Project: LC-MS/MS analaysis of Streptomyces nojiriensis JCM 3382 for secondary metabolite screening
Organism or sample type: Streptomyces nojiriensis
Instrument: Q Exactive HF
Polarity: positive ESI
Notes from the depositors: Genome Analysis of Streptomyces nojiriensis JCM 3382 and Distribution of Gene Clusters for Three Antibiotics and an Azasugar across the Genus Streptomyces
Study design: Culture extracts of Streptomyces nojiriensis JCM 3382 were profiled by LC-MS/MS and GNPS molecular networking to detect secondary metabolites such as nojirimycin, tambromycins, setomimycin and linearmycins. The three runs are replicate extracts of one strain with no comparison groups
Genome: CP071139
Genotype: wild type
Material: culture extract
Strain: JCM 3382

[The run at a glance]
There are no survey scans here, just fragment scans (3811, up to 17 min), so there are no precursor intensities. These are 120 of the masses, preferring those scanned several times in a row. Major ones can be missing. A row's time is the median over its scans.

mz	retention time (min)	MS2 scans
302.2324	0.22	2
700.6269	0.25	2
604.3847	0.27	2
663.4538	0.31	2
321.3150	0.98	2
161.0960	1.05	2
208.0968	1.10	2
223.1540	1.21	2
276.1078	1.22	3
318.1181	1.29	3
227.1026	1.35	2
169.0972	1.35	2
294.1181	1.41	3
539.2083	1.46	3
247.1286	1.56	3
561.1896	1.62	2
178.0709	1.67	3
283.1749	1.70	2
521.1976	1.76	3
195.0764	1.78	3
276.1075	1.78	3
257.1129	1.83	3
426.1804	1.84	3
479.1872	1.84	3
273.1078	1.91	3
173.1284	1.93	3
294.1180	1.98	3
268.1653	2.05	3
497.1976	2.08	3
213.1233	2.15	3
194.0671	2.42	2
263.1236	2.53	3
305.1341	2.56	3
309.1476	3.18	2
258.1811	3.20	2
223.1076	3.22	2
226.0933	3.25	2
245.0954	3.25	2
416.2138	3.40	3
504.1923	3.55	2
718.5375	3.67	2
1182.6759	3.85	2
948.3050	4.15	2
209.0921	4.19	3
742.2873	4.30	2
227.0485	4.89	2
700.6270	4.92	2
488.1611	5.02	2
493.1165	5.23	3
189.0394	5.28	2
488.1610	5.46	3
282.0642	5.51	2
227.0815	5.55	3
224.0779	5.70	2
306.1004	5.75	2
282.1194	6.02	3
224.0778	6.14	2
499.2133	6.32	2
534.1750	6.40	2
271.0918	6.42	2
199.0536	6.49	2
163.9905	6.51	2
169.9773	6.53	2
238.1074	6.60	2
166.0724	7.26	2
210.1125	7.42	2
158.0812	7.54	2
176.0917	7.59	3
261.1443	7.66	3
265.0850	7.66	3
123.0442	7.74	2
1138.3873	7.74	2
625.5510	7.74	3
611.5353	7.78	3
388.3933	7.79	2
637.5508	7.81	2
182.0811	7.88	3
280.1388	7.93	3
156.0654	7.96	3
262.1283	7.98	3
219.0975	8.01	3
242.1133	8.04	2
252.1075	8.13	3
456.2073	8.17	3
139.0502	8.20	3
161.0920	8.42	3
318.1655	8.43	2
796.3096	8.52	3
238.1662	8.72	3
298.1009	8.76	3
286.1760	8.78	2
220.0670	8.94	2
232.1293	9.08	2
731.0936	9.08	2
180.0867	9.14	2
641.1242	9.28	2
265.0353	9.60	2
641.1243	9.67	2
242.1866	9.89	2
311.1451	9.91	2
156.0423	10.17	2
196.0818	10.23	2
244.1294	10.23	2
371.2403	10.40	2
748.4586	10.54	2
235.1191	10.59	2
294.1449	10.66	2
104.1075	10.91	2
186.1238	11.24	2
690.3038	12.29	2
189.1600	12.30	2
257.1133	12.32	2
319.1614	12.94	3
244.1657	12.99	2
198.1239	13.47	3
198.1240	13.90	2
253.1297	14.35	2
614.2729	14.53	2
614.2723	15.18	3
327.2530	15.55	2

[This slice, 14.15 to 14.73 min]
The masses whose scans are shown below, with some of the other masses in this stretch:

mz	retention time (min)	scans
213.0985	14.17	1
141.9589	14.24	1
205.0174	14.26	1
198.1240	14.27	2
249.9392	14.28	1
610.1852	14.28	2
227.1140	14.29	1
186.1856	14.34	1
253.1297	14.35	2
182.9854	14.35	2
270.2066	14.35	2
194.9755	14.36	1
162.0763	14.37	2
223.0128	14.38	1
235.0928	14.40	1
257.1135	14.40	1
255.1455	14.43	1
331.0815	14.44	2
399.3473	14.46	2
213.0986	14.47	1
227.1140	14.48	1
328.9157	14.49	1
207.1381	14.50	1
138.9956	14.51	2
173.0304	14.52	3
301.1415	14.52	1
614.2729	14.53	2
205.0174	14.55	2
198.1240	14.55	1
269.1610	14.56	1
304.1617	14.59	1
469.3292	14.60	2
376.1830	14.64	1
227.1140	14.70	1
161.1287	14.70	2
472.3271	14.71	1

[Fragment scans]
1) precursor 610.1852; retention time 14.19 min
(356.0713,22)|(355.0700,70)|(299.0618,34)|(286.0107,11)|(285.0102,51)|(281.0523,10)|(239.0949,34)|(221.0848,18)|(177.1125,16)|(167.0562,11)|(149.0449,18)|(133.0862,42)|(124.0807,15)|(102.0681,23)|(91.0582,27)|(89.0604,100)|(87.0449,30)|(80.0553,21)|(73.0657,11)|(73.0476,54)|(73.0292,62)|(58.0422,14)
By mass alone: 149.0449 C5H9O5+, 133.0862 C6H13O3+, 89.0604 C4H9O2+. Often a marker: 133.0862 (polyethylene glycol unit), 89.0604 (polyethylene glycol unit); isomers are possible. Formula: undetermined. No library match.

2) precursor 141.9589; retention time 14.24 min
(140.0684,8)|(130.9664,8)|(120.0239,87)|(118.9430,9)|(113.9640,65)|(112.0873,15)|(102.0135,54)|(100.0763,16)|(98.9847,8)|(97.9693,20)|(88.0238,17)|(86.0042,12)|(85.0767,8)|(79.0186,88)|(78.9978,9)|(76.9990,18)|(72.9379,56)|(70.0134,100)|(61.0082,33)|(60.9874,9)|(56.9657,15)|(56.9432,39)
Losses from the precursor: CO to 113.9640, CO2 to 97.9693. Formula: undetermined. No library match.

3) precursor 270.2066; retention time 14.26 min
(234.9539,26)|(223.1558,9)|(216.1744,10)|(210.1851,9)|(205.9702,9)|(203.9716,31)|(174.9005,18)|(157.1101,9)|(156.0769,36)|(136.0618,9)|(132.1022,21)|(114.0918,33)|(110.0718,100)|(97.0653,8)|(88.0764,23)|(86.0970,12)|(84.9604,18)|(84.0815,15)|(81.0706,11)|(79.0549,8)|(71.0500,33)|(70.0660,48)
By mass alone: 132.1022 C6H14NO2+, 114.0918 C6H12NO+, 97.0653 C6H9O+, 88.0764 C4H10NO+, 86.0970 C5H12N+, 84.0815 C5H10N+, 81.0706 C6H9+, 79.0549 C6H7+. Formula: undetermined. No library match.

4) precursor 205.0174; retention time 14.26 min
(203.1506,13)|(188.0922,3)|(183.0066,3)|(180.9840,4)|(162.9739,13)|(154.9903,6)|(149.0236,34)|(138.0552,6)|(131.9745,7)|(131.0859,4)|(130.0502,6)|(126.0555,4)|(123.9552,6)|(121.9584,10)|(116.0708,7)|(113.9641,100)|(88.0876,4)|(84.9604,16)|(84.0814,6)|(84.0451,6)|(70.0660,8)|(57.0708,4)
Formula: undetermined. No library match.

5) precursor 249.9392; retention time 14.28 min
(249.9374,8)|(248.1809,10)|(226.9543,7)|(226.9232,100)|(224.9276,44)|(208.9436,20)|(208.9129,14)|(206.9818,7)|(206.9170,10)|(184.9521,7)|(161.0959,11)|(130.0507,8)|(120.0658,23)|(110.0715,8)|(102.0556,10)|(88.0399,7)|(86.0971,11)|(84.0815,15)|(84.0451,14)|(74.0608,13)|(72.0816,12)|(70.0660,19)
Formula: undetermined. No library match.

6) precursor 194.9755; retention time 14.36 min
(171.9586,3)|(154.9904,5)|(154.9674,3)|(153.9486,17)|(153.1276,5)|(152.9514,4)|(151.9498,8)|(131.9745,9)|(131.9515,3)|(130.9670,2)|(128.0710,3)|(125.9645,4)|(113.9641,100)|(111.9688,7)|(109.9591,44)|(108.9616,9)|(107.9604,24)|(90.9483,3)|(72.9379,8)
Likely inorganic or metal-containing ion.

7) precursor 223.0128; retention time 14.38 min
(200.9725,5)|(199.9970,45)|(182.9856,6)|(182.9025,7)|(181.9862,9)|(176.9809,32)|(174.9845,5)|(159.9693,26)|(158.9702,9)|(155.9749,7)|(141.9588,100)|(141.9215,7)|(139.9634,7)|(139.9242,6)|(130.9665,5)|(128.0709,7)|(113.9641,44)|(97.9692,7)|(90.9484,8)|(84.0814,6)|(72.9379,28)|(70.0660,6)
Likely inorganic or metal-containing ion.

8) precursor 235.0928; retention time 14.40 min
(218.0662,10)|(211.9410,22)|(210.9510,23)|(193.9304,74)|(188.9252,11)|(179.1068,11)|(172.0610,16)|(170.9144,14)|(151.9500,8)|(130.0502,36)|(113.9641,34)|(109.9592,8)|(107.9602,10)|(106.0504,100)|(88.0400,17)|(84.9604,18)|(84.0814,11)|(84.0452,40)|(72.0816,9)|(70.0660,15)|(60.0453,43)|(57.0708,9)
Tentatively NC(CCC(=O)NC(CO)C(=O)O)C(=O)O (C8H14N2O6, [M+H]+). Class: Carboxylic acids and derivatives.
Fragment ions:
57.0708 C4H9+
60.0453 C2H6NO+
70.0660 C4H8N+
72.0816 C4H10N+
84.0452 C4H6NO+
84.0814 C5H10N+
88.0400 C3H6NO2+
106.0504 C3H8NO3+
130.0502 C5H8NO3+
172.0610 C7H10NO4+ (loss of CH5NO2)
218.0662 C8H12NO6+ (loss of NH3)
Ranked candidates for C8H14N2O6 [M+H]+:
0.59 NC(CCC(=O)NC(CO)C(=O)O)C(=O)O
0.41 not listed

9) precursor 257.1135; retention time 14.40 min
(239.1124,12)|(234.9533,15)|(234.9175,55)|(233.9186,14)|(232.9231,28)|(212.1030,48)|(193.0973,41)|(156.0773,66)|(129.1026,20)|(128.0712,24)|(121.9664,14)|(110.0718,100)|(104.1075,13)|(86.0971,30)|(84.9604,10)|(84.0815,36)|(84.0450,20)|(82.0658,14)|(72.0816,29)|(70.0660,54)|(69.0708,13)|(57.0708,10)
Tentative composition C11H17N2O5+. May be an in-source fragment.

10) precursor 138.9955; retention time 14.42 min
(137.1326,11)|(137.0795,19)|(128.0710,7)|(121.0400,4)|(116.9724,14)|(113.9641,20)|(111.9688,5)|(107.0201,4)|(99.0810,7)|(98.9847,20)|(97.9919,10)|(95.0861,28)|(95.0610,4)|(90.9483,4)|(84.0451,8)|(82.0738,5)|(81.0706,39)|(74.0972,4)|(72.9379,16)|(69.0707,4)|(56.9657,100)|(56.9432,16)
Formula: undetermined. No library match.

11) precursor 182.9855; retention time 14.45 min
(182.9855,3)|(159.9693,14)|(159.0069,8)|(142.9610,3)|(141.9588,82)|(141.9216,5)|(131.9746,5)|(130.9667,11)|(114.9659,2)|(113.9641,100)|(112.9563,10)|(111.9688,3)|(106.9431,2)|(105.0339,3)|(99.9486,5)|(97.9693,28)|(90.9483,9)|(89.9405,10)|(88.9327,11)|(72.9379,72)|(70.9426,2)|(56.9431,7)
Likely inorganic or metal-containing ion.

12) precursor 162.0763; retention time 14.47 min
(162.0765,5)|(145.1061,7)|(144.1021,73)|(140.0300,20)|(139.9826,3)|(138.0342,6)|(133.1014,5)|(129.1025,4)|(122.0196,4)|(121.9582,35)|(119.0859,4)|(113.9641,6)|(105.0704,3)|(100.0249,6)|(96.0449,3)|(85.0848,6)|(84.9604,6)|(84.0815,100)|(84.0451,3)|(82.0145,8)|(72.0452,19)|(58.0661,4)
Ion C6H12NO4+, likely [M+H]+ of C6H11NO4; structure open.

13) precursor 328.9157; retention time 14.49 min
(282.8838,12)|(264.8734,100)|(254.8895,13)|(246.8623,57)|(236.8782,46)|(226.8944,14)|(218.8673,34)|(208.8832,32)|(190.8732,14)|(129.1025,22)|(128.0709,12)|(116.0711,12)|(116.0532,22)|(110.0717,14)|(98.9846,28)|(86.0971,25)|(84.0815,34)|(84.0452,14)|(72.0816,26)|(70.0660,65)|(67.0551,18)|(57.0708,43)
By mass alone: 128.0709 C6H10NO2+, 116.0711 C5H10NO2+, 110.0717 C5H8N3+, 86.0971 C5H12N+, 84.0815 C5H10N+, 84.0452 C4H6NO+. Often a marker: 86.0971 (leucine or isoleucine immonium), 84.0815 (lysine or pipecolate immonium); isomers are possible. Formula: undetermined. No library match.

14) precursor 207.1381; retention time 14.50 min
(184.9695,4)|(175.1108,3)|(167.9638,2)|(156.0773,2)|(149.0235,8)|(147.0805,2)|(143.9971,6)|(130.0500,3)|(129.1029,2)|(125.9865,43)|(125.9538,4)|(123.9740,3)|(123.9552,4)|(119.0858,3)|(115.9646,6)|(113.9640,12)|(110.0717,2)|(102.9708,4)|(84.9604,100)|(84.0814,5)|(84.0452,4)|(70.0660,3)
Tentative composition C13H19O2+. This spectrum alone may not be enough to confirm it. Much of the strong signal is not assigned to this ion.

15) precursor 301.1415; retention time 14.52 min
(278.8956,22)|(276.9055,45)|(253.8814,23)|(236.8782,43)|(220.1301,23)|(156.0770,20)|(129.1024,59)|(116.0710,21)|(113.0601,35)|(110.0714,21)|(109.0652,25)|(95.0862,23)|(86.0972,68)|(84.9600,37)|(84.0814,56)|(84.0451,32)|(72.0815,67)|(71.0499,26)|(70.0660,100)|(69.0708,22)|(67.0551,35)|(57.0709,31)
By mass alone: 156.0770 C6H10N3O2+, 129.1024 C6H13N2O+, 116.0710 C5H10NO2+, 113.0601 C6H9O2+, 110.0714 C5H8N3+, 109.0652 C7H9O+, 95.0862 C7H11+, 86.0972 C5H12N+, 84.0814 C5H10N+, 84.0451 C4H6NO+. Often a marker: 110.0714 (histidine immonium), 86.0972 (leucine or isoleucine immonium), 84.0814 (lysine or pipecolate immonium); isomers are possible. Formula: undetermined. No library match.

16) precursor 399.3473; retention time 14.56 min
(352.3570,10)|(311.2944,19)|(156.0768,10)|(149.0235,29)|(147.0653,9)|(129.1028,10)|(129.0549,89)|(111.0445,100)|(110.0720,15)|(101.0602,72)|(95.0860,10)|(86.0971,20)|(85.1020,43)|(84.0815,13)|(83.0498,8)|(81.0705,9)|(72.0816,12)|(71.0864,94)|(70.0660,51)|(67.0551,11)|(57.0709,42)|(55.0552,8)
By mass alone: 149.0235 C8H5O3+, 129.1028 C6H13N2O+, 129.0549 C6H9O3+, 111.0445 C6H7O2+, 110.0720 C5H8N3+, 101.0602 C5H9O2+, 95.0860 C7H11+, 86.0971 C5H12N+, 84.0815 C5H10N+, 83.0498 C5H7O+, 81.0705 C6H9+. Often a marker: 149.0235 (phthalate), 110.0720 (histidine immonium), 86.0971 (leucine or isoleucine immonium); isomers are possible. Formula: undetermined. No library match.

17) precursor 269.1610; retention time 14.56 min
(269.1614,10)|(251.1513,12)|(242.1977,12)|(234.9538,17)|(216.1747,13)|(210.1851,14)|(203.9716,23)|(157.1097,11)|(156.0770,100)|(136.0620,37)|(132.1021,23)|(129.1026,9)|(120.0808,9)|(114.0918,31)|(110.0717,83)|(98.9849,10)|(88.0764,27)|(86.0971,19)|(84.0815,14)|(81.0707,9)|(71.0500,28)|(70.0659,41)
Ion C12H21N4O3+, likely [M+H]+ of C12H20N4O3; structure open. Class: Carboxylic acids and derivatives.
Fragment ions:
70.0659 C4H8N+
71.0500 C4H7O+
81.0707 C6H9+
84.0815 C5H10N+
86.0971 C5H12N+
88.0764 C4H10NO+
110.0717 C5H8N3+
114.0918 C6H12NO+
120.0808 C8H10N+
129.1026 C6H13N2O+
132.1021 C6H14NO2+
156.0770 C6H10N3O2+
157.1097 C6H13N4O+
251.1513 C12H19N4O2+ (loss of H2O)
269.1614 C12H21N4O3+ precursor

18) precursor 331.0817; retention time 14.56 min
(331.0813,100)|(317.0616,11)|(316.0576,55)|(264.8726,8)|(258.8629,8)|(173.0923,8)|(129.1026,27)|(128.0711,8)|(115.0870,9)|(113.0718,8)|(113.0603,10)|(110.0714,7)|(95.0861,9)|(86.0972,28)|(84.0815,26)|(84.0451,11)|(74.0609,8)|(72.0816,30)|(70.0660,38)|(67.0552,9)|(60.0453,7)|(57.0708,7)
By mass alone: 173.0923 C7H13N2O3+, 129.1026 C6H13N2O+, 128.0711 C6H10NO2+, 115.0870 C5H11N2O+, 113.0718 C5H9N2O+, 113.0603 C6H9O2+, 110.0714 C5H8N3+, 95.0861 C7H11+, 86.0972 C5H12N+, 84.0815 C5H10N+, 84.0451 C4H6NO+. Often a marker: 86.0972 (leucine or isoleucine immonium), 84.0815 (lysine or pipecolate immonium), 84.0451 (glutamate or glutamine fragment); isomers are possible. Formula: undetermined. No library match.

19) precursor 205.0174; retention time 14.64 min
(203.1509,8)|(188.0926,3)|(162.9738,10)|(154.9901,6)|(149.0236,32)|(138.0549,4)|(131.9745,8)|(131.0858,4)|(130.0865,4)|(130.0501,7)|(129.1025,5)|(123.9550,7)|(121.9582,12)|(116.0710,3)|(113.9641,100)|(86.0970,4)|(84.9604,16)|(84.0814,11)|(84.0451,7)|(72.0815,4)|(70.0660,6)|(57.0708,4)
Formula: undetermined. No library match.

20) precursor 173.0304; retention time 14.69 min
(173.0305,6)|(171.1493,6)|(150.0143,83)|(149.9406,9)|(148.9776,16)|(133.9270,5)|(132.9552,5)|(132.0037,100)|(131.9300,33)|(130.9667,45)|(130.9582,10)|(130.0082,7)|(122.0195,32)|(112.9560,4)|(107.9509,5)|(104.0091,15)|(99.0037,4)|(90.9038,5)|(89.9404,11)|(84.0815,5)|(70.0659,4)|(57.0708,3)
Formula: undetermined. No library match.

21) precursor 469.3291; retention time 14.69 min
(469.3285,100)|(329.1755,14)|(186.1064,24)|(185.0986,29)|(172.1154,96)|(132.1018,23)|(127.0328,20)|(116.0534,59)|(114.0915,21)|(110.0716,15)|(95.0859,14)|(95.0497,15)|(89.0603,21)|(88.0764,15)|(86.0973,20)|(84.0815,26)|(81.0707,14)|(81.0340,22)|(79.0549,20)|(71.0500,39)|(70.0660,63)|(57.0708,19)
By mass alone: 114.0915 C6H12NO+, 110.0716 C5H8N3+, 95.0859 C7H11+, 95.0497 C6H7O+, 89.0603 C4H9O2+, 88.0764 C4H10NO+, 84.0815 C5H10N+, 81.0340 C5H5O+, 79.0549 C6H7+. Often a marker: 110.0716 (histidine immonium), 89.0603 (polyethylene glycol unit), 84.0815 (lysine or pipecolate immonium); isomers are possible. Formula: undetermined. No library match.

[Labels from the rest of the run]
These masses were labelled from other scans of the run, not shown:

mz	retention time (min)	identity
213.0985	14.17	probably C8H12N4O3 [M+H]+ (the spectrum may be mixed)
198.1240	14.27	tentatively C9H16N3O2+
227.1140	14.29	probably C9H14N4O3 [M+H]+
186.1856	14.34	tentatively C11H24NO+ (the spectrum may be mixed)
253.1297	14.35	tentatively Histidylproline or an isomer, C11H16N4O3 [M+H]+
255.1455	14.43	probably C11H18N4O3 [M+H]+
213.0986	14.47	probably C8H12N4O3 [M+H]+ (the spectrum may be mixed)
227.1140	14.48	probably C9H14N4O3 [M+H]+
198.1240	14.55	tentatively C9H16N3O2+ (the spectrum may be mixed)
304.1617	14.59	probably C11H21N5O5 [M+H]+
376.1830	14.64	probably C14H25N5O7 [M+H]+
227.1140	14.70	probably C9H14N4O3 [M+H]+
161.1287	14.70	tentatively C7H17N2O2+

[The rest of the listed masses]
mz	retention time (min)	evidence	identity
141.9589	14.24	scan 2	unlabelled
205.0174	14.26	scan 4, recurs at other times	unlabelled (perhaps background, or a peak's tail)
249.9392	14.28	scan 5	unlabelled
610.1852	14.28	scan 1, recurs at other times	unlabelled (perhaps background, or a peak's tail)
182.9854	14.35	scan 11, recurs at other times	probably an inorganic or metal-containing ion (perhaps background, or a peak's tail)
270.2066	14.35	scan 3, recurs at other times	unlabelled (perhaps background, or a peak's tail)
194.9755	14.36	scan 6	probably an inorganic or metal-containing ion
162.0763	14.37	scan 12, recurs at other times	probably C6H11NO4 [M+H]+ (perhaps background, or a peak's tail)
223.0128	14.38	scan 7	probably an inorganic or metal-containing ion
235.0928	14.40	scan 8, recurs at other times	tentatively NC(CCC(=O)NC(CO)C(=O)O)C(=O)O, C8H14N2O6 [M+H]+ (perhaps background, or a peak's tail)
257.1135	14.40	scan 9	tentatively C11H17N2O5+
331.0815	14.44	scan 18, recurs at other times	unlabelled (perhaps background, or a peak's tail)
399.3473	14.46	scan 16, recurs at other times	unlabelled (perhaps background, or a peak's tail)
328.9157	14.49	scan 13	unlabelled
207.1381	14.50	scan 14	tentatively C13H19O2+ (the spectrum may be mixed)
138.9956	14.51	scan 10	unlabelled
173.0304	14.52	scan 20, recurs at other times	unlabelled (perhaps background, or a peak's tail)
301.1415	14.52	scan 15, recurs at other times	unlabelled (perhaps background, or a peak's tail)
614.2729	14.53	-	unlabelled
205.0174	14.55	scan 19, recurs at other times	unlabelled (perhaps background, or a peak's tail)
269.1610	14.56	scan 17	probably C12H20N4O3 [M+H]+
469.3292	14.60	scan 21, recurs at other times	unlabelled (perhaps background, or a peak's tail)
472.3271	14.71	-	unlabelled